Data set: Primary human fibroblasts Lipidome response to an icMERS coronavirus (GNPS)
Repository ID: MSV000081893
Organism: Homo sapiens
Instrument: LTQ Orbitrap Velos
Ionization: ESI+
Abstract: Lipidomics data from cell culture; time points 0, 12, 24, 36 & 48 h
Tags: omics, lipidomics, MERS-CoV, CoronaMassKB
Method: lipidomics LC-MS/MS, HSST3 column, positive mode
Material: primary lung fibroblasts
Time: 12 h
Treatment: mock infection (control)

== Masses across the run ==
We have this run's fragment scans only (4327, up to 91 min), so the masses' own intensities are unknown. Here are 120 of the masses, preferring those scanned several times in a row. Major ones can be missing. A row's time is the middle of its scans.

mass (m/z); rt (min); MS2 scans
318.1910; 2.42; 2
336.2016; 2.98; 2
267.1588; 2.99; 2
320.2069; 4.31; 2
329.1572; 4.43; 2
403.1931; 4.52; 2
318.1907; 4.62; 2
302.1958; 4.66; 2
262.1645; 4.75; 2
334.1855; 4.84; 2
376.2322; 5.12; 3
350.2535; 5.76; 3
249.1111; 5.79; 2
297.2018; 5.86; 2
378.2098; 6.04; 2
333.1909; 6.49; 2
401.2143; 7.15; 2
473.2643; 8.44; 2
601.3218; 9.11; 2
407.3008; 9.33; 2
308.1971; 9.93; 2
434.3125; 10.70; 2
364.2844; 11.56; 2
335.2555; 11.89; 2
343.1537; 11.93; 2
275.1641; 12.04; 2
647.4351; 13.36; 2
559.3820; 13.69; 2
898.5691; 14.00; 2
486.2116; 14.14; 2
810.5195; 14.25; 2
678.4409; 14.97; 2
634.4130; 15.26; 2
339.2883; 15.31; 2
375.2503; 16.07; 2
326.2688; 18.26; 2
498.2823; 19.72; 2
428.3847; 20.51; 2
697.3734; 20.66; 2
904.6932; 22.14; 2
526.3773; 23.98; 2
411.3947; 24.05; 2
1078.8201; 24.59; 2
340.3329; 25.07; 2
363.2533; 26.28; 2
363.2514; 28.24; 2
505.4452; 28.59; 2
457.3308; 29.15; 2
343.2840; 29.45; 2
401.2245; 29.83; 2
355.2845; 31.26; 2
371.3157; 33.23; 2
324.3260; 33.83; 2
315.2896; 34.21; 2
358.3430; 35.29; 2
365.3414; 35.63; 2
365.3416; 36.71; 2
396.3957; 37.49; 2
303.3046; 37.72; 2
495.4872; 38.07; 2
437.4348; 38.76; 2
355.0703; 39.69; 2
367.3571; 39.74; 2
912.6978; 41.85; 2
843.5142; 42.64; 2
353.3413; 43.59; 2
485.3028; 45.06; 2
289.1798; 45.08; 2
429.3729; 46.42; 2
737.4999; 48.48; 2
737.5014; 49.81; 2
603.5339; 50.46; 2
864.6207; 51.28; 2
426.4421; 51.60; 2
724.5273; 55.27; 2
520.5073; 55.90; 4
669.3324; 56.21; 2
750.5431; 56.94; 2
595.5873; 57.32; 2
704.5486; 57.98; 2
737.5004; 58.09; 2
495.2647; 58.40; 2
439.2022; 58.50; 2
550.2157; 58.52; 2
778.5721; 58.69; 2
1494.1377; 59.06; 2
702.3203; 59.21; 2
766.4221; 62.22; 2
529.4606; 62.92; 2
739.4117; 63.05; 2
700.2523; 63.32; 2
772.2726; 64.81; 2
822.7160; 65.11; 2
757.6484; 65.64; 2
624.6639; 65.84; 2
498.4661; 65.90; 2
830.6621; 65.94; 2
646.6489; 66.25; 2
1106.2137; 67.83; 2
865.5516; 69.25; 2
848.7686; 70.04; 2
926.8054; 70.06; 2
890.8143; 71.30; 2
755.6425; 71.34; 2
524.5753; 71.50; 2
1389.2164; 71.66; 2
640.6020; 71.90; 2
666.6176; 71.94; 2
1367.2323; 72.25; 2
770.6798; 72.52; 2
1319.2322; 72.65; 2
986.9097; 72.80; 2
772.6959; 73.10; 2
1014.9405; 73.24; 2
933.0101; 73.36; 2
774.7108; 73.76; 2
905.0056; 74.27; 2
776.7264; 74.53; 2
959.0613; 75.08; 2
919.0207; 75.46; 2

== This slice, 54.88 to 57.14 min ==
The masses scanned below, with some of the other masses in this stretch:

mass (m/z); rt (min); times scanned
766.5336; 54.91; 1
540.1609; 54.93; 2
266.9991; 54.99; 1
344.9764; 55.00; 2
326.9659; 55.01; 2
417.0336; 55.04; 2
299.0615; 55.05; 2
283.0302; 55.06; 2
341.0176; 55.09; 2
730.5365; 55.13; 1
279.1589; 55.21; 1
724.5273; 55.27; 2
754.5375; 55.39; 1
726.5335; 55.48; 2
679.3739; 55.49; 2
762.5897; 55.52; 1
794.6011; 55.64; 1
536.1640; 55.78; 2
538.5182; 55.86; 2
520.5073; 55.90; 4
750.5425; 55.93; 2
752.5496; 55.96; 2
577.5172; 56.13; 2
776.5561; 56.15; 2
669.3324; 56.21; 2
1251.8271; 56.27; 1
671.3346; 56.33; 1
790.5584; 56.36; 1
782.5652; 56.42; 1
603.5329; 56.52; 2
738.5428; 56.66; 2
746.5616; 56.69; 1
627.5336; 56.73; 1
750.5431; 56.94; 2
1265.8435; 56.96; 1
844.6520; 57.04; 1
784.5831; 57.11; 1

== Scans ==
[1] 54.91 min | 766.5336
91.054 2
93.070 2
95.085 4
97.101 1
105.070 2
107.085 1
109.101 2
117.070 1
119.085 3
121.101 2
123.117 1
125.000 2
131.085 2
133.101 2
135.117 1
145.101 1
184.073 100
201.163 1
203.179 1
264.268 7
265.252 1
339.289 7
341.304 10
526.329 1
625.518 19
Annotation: Ion formula C43H77NO8P+; adduct and structure open. (p = 1.00). Likely class: Glycerophospholipids.
Fragment ions:
- m/z 184.073 C5H15NO4P+
- m/z 264.268 C18H34N+
- m/z 339.289 C21H39O3+
- m/z 341.304 C21H41O3+
- m/z 625.518 C41H69O4+

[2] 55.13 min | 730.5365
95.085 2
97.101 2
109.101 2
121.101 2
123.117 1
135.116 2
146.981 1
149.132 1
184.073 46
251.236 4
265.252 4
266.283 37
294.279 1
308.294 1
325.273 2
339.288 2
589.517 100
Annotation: Ion formula C40H77NO8P+; adduct and structure open. (p = 0.99). Likely class: Glycerophospholipids.
Fragment ions:
- m/z 184.073 C5H15NO4P+
- m/z 251.236 C17H31O+
- m/z 265.252 C18H33O+
- m/z 266.283 C18H36N+
- m/z 589.517 C38H69O4+

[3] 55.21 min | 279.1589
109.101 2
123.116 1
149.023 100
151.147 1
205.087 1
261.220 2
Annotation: [M+H]+ of C16H22O4; a weak lead is Dibutyl phthalate, CCCCOC(=O)c1ccccc1C(=O)OCCCC or something close to it. (p = 0.52).
Fragment ions:
- m/z 149.023 C8H5O3+

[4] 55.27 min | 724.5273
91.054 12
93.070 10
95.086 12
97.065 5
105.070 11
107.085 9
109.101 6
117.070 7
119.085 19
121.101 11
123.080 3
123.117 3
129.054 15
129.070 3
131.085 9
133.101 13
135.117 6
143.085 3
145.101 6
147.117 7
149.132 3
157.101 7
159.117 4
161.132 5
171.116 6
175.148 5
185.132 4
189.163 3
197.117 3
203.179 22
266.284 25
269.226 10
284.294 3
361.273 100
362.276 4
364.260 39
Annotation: Ion formula C41H75NO7P+; adduct and structure open. (p = 1.00). Likely class: Glycerophospholipids.
Fragment ions:
- m/z 91.054 C7H7+
- m/z 93.070 C7H9+
- m/z 95.086 C7H11+
- m/z 97.065 C6H9O+
- m/z 105.070 C8H9+
- m/z 107.085 C8H11+
- m/z 109.101 C8H13+
- m/z 117.070 C9H9+
- m/z 119.085 C9H11+
- m/z 121.101 C9H13+
- m/z 129.054 C6H9O3+
- m/z 131.085 C10H11+
- m/z 133.101 C10H13+
- m/z 135.117 C10H15+
- m/z 145.101 C11H13+
- m/z 147.117 C11H15+
- m/z 157.101 C12H13+
- m/z 161.132 C12H17+
- m/z 171.116 C13H15+
- m/z 175.148 C13H19+
- m/z 185.132 C14H17+
- m/z 203.179 C15H23+
- m/z 266.284 C18H36N+
- m/z 269.226 C20H29+
- m/z 361.273 C23H37O3+

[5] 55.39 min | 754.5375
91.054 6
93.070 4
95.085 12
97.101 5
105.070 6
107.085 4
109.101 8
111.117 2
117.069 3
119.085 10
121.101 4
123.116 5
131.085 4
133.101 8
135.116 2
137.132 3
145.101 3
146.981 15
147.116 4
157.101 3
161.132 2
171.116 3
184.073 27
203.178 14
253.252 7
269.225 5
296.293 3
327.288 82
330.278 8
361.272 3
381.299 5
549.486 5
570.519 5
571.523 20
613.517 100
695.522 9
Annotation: Ion formula C42H77NO8P+; adduct and structure open. (p = 1.00). Likely class: Glycerophospholipids.
Fragment ions:
- m/z 91.054 C7H7+
- m/z 93.070 C7H9+
- m/z 95.085 C7H11+
- m/z 97.101 C7H13+
- m/z 105.070 C8H9+
- m/z 109.101 C8H13+
- m/z 119.085 C9H11+
- m/z 121.101 C9H13+
- m/z 123.116 C9H15+
- m/z 133.101 C10H13+
- m/z 184.073 C5H15NO4P+
- m/z 203.178 C15H23+
- m/z 253.252 C17H33O+
- m/z 269.225 C20H29+
- m/z 327.288 C20H39O3+
- m/z 330.278 C22H36NO+
- m/z 381.299 C23H41O4+
- m/z 549.486 C35H65O4+
- m/z 613.517 C40H69O4+

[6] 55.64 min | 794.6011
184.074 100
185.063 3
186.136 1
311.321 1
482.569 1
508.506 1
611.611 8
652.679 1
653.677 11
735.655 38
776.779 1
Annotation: ether phosphatidylcholine; PC O-38:5; C46H84NO7P; [M+H]+. Only the total of carbons and double bonds is known.
Fragment ions:
- m/z 184.074 C5H15NO4P+
- m/z 611.611 C43H79O+

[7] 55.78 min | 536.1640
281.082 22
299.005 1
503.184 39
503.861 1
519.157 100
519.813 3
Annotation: Reads as siloxane background ion. This scan alone may not settle the call. (p = 0.93)

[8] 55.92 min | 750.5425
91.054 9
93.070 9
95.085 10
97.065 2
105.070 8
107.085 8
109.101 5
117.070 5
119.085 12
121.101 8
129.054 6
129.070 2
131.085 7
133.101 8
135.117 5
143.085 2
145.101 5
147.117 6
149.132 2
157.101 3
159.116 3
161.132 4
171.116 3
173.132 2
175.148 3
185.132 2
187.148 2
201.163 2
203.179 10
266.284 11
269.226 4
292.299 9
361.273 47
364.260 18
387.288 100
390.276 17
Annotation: Ion formula C43H77NO7P+; adduct and structure open. (p = 1.00).
Fragment ions:
- m/z 91.054 C7H7+
- m/z 93.070 C7H9+
- m/z 95.085 C7H11+
- m/z 105.070 C8H9+
- m/z 107.085 C8H11+
- m/z 109.101 C8H13+
- m/z 117.070 C9H9+
- m/z 119.085 C9H11+
- m/z 121.101 C9H13+
- m/z 129.054 C6H9O3+
- m/z 131.085 C10H11+
- m/z 133.101 C10H13+
- m/z 135.117 C10H15+
- m/z 145.101 C11H13+
- m/z 147.117 C11H15+
- m/z 203.179 C15H23+
- m/z 266.284 C18H36N+
- m/z 269.226 C20H29+
- m/z 292.299 C20H38N+
- m/z 361.273 C23H37O3+
- m/z 387.288 C25H39O3+

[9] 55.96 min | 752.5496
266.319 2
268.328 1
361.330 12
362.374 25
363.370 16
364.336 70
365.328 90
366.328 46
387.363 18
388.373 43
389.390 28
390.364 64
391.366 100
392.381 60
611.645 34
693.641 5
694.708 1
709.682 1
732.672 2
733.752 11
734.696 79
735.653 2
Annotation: Best ion formula, uncertain: C43H77NO7P+. The selected precursor is its M+2 isotope peak.

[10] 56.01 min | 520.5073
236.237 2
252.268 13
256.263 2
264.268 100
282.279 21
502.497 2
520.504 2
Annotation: Level 3: Cer 18:1;O2/16:0 | C34H67NO3 | [M+H-H2O]+.
Fragment ions:
- m/z 252.268 C17H34N+
- m/z 264.268 C18H34N+
- m/z 282.279 C18H36NO+
- m/z 520.504 C34H66NO2+ (precursor)

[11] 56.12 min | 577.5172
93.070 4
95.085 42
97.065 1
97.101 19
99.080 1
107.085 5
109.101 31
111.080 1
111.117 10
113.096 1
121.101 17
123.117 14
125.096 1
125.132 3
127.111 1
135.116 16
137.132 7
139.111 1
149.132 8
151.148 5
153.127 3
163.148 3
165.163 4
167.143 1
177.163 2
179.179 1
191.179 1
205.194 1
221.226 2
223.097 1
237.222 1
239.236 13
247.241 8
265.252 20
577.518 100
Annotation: Ion formula C37H69O4+; adduct and structure open. (p = 1.00). Likely class: Glycerolipids.
Fragment ions:
- m/z 93.070 C7H9+
- m/z 95.085 C7H11+
- m/z 97.101 C7H13+
- m/z 107.085 C8H11+
- m/z 109.101 C8H13+
- m/z 111.117 C8H15+
- m/z 121.101 C9H13+
- m/z 123.117 C9H15+
- m/z 125.132 C9H17+
- m/z 135.116 C10H15+
- m/z 137.132 C10H17+
- m/z 149.132 C11H17+
- m/z 151.148 C11H19+
- m/z 153.127 C10H17O+
- m/z 163.148 C12H19+
- m/z 165.163 C12H21+
- m/z 221.226 C16H29+
- m/z 239.236 C16H31O+
- m/z 247.241 C18H31+
- m/z 265.252 C18H33O+
- m/z 577.518 C37H69O4+ (precursor)

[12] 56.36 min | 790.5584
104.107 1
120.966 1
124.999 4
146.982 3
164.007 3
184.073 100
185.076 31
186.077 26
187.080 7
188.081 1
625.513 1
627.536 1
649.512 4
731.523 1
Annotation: A weak lead: PS 36:1, C42H80NO10P, [M+H]+. The call may need more than this one scan. (p = 0.59).
Fragment ions:
- m/z 184.073 C5H15NO4P+

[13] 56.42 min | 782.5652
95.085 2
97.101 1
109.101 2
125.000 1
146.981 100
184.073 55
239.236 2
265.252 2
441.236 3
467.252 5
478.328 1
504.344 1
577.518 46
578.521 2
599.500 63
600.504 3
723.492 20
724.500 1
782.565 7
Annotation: Lipid PC 34:1 (C42H82NO8P, [M+Na]+); chains and positions are not fixed. (p = 0.97).
Fragment ions:
- m/z 146.981 C2H5NaO4P+
- m/z 467.252 C23H41NaO6P+
- m/z 723.492 C39H73NaO8P+
- m/z 782.565 C42H82NNaO8P+ (precursor)

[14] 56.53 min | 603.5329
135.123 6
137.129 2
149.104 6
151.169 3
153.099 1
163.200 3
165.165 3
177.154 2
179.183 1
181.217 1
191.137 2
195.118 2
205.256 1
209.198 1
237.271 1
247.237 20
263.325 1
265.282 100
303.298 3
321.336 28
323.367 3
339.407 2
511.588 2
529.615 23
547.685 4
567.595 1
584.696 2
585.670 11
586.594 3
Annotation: Best ion formula, uncertain: C39H71O4+. Much of the strong signal is not assigned to this ion.

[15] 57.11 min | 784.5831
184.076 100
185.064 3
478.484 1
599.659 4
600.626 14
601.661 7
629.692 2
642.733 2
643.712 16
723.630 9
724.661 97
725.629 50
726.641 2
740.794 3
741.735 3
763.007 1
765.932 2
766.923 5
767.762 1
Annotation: C44H83NO8P+; most likely C44H82NO8P as [M+H]+. No structure assigned. Much of the strong signal is not assigned to this ion.

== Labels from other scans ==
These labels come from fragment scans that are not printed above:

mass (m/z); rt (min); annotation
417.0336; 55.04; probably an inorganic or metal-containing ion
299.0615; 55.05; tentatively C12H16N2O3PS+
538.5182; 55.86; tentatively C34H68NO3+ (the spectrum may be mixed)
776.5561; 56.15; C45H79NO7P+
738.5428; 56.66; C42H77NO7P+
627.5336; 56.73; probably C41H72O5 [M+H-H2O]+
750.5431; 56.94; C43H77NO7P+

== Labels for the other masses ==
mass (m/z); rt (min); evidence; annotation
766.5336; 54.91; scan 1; C43H77NO8P+
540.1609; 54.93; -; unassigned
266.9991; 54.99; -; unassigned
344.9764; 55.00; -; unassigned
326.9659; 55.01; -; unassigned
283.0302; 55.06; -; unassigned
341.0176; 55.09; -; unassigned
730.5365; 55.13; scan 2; C40H77NO8P+
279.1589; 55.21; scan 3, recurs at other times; tentatively Dibutyl phthalate or an isomer, C16H22O4 [M+H]+, usually a lab contaminant (perhaps background, or a peak's tail)
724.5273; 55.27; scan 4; C41H75NO7P+
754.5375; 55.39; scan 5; C42H77NO8P+
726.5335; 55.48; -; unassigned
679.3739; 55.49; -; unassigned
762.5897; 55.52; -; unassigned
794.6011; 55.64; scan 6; PC O-38:5, C46H84NO7P [M+H]+
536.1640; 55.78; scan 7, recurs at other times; probably a siloxane background ion (perhaps background, or a peak's tail)
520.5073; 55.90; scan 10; Cer 18:1;O2/16:0, C34H67NO3 [M+H-H2O]+
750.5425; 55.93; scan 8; C43H77NO7P+
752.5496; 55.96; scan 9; perhaps an isotope peak of C43H77NO7P+
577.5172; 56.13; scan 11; C37H69O4+
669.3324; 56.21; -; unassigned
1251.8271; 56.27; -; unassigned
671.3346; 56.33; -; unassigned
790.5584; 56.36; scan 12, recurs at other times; tentatively PS 36:1, C42H80NO10P [M+H]+ (perhaps background, or a peak's tail)
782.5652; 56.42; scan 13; PC 34:1, C42H82NO8P [M+Na]+
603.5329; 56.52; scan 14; tentatively C39H71O4+ (the spectrum may be mixed)
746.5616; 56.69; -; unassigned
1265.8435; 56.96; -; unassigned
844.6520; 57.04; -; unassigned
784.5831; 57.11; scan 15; probably C44H82NO8P [M+H]+ (the spectrum may be mixed)